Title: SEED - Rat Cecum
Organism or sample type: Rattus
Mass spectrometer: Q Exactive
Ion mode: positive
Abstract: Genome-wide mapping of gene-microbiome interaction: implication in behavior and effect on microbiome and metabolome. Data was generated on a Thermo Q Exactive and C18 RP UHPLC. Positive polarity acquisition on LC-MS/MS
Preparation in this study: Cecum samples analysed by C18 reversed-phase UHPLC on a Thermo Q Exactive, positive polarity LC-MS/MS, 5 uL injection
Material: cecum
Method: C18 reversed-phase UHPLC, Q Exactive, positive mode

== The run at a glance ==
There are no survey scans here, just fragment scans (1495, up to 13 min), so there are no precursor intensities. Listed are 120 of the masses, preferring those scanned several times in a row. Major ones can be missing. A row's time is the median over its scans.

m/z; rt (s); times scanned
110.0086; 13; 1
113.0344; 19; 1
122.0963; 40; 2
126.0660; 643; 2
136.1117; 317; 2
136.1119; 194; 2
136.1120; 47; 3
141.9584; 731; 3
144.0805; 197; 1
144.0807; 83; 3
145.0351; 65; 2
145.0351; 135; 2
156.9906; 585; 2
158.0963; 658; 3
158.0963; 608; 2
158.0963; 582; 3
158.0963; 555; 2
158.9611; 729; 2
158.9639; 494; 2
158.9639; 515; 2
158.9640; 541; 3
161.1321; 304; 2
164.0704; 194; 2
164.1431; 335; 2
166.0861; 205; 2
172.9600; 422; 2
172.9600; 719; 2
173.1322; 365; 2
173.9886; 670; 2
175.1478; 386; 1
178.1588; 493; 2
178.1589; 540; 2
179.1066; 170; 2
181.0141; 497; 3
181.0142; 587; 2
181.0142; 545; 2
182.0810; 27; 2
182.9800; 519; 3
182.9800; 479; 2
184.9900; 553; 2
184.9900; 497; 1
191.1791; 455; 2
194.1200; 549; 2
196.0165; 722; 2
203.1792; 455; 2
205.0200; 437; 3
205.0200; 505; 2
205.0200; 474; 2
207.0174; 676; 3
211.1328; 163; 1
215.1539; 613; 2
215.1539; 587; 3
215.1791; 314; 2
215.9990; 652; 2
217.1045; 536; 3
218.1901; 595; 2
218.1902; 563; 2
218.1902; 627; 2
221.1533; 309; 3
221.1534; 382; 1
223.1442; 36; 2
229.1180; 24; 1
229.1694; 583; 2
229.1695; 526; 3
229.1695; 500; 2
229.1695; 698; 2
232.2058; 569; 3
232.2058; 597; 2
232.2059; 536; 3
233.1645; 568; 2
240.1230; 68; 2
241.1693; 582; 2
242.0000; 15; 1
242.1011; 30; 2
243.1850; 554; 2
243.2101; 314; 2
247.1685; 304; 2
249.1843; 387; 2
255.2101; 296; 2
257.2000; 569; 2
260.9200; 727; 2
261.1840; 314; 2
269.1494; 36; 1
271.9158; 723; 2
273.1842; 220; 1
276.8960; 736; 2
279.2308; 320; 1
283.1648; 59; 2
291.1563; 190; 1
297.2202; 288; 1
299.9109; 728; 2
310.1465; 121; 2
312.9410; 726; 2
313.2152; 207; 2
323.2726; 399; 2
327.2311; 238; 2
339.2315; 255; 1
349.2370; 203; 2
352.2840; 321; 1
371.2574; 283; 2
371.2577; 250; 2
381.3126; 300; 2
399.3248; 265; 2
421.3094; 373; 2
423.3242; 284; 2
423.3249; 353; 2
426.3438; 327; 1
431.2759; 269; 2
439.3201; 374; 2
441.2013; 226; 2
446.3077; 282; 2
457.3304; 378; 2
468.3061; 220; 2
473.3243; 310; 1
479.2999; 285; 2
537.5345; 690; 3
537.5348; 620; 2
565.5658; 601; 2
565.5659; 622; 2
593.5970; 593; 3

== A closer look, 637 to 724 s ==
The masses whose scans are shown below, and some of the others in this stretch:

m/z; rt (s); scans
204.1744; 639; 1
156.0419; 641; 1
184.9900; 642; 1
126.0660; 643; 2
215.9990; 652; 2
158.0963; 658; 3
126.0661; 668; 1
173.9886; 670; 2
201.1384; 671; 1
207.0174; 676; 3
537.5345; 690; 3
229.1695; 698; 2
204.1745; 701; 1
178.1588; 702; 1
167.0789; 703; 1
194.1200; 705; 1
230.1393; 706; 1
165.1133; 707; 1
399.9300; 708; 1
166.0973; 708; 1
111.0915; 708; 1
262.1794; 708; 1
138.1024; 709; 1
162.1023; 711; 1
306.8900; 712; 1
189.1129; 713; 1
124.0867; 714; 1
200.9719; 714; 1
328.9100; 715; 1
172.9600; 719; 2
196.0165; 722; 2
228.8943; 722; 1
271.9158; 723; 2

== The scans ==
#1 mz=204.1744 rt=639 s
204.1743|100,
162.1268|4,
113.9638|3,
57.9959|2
Tentative composition C14H22N+.

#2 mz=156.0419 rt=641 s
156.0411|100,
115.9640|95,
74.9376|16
Reads as inorganic or metal-containing ion. This scan alone may not settle the call.

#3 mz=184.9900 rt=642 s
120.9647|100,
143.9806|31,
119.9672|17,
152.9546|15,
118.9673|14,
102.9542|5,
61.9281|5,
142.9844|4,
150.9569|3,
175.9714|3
Reads as inorganic or metal-containing ion.

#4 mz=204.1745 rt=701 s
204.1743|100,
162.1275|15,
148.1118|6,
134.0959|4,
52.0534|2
Composition C14H22N+; not identified further.
Peak assignments:
  204.1743 = C14H22N+ (precursor)
  162.1275 = C11H16N+ (C3H6 lost)
  148.1118 = C10H14N+ (C4H8 lost)
  134.0959 = C9H12N+ (C5H10 lost)

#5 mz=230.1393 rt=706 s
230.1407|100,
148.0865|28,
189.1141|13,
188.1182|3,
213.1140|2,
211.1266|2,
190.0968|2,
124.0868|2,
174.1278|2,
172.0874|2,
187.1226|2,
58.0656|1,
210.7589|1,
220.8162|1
Composition C12H16N5+; not identified further.
Peak assignments:
  230.1407 = C12H16N5+ (precursor)
  213.1140 = C12H13N4+ (NH3 lost)
  189.1141 = C10H13N4+ (C2H3N lost)
  188.1182 = C11H14N3+ (CH2N2 lost)
  172.0874 = C10H10N3+ (C2H6N2 lost)
  148.0865 = C8H10N3+ (C4H6N2 lost)
  124.0868 = C6H10N3+
  58.0656 = C3H8N+

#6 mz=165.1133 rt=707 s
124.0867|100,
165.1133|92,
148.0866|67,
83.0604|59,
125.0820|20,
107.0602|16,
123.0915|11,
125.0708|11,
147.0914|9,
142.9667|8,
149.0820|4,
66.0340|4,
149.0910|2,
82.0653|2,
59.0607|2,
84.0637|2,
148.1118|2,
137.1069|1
Composition C8H13N4+; not identified further.
Peak assignments:
  165.1133 = C8H13N4+ (precursor)
  149.0820 = C7H9N4+ (CH4 lost)
  148.0866 = C8H10N3+ (NH3 lost)
  125.0820 = C5H9N4+ (C3H4 lost)
  124.0867 = C6H10N3+ (C2H3N lost)
  123.0915 = C7H11N2+ (CH2N2 lost)
  107.0602 = C6H7N2+ (C2H6N2 lost)
  83.0604 = C4H7N2+ (C4H6N2 lost)
  66.0340 = C4H4N+ (C4H9N3 lost)

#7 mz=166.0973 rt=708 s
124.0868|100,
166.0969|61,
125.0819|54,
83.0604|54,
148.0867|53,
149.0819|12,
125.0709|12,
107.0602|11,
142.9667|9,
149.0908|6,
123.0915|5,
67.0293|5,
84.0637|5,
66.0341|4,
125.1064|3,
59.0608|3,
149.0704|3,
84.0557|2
Ion C8H12N3O+, likely [M+H]+ of C8H11N3O; structure open.
Peak assignments:
  166.0969 = C8H12N3O+ (precursor)
  148.0867 = C8H10N3+ (H2O lost)
  125.0709 = C6H9N2O+ (C2H3N lost)
  124.0868 = C6H10N3+ (C2H2O lost)
  123.0915 = C7H11N2+ (HNCO lost)
  107.0602 = C6H7N2+ (C2H5NO lost)
  83.0604 = C4H7N2+ (C4H5NO lost)
  67.0293 = C3H3N2+ (C5H9NO lost)
  66.0341 = C4H4N+

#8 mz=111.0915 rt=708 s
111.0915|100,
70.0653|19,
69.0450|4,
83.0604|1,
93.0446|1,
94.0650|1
Composition C6H11N2+; not identified further.
Peak assignments:
  111.0915 = C6H11N2+ (precursor)
  83.0604 = C4H7N2+ (C2H4 lost)
  70.0653 = C4H8N+ (C2H3N lost)
  69.0450 = C3H5N2+ (C3H6 lost)

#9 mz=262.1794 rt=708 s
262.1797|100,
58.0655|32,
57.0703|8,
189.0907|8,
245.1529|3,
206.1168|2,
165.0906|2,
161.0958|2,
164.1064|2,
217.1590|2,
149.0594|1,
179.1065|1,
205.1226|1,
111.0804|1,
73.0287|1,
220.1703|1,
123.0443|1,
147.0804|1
Composition C16H24NO2+; not identified further.
Peak assignments:
  262.1797 = C16H24NO2+ (precursor)
  245.1529 = C16H21O2+ (NH3 lost)
  217.1590 = C15H21O+ (CH3NO lost)
  206.1168 = C12H16NO2+ (C4H8 lost)
  189.0907 = C12H13O2+ (C4H11N lost)
  165.0906 = C10H13O2+ (C6H11N lost)
  164.1064 = C10H14NO+ (C6H10O lost)
  161.0958 = C11H13O+
  58.0655 = C3H8N+
  57.0703 = C4H9+

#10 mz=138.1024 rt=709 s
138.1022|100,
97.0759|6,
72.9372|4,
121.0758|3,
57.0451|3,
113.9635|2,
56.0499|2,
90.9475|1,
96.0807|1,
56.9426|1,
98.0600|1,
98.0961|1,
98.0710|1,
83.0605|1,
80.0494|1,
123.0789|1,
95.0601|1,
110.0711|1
Composition C7H12N3+; not identified further.
Peak assignments:
  138.1022 = C7H12N3+ (precursor)
  121.0758 = C7H9N2+ (NH3 lost)
  110.0711 = C5H8N3+ (C2H4 lost)
  98.0961 = C6H12N+ (CN2 lost)
  98.0710 = C4H8N3+ (C3H4 lost)
  97.0759 = C5H9N2+ (C2H3N lost)
  96.0807 = C6H10N+ (CH2N2 lost)
  95.0601 = C5H7N2+ (C2H5N lost)
  83.0605 = C4H7N2+ (C3H5N lost)
  80.0494 = C5H6N+ (C2H6N2 lost)
  57.0451 = C2H5N2+ (C5H7N lost)
  56.0499 = C3H6N+ (C4H6N2 lost)

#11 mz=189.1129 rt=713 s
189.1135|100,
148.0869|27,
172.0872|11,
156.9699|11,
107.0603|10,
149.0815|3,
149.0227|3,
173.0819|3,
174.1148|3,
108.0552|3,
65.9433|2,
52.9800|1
Composition C10H13N4+; not identified further.
Peak assignments:
  189.1135 = C10H13N4+ (precursor)
  173.0819 = C9H9N4+ (CH4 lost)
  172.0872 = C10H10N3+ (NH3 lost)
  149.0815 = C7H9N4+ (C3H4 lost)
  148.0869 = C8H10N3+ (C2H3N lost)
  108.0552 = C5H6N3+ (C5H7N lost)
  107.0603 = C6H7N2+ (C4H6N2 lost)

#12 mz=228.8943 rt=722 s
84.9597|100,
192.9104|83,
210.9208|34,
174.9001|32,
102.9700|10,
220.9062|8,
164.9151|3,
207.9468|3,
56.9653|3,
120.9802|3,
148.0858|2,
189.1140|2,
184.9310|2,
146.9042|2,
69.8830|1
Reads as inorganic or metal-containing ion.

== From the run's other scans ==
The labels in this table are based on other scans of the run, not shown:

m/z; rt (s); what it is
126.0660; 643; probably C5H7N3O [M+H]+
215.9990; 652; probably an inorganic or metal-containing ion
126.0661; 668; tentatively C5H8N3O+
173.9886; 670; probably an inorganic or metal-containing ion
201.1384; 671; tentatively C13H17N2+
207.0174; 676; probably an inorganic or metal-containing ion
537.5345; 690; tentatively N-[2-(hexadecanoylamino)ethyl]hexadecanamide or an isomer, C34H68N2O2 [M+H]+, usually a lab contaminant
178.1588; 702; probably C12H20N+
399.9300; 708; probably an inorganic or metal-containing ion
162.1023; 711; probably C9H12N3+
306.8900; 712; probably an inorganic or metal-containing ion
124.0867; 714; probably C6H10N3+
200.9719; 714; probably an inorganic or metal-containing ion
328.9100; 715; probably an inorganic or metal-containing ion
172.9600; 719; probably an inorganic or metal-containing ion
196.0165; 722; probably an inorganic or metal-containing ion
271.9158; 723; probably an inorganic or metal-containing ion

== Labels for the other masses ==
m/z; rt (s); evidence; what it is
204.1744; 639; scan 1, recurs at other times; tentatively C14H22N+ (perhaps background, or a peak's tail)
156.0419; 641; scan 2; probably an inorganic or metal-containing ion
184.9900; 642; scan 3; probably an inorganic or metal-containing ion
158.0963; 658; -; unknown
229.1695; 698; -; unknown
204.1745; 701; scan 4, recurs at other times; C14H22N+ (perhaps background, or a peak's tail)
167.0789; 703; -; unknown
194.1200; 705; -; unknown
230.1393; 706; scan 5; C12H16N5+
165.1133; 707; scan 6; C8H13N4+
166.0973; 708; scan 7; probably C8H11N3O [M+H]+
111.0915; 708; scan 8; C6H11N2+
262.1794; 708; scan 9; C16H24NO2+
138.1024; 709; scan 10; C7H12N3+
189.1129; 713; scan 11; C10H13N4+
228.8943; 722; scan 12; probably an inorganic or metal-containing ion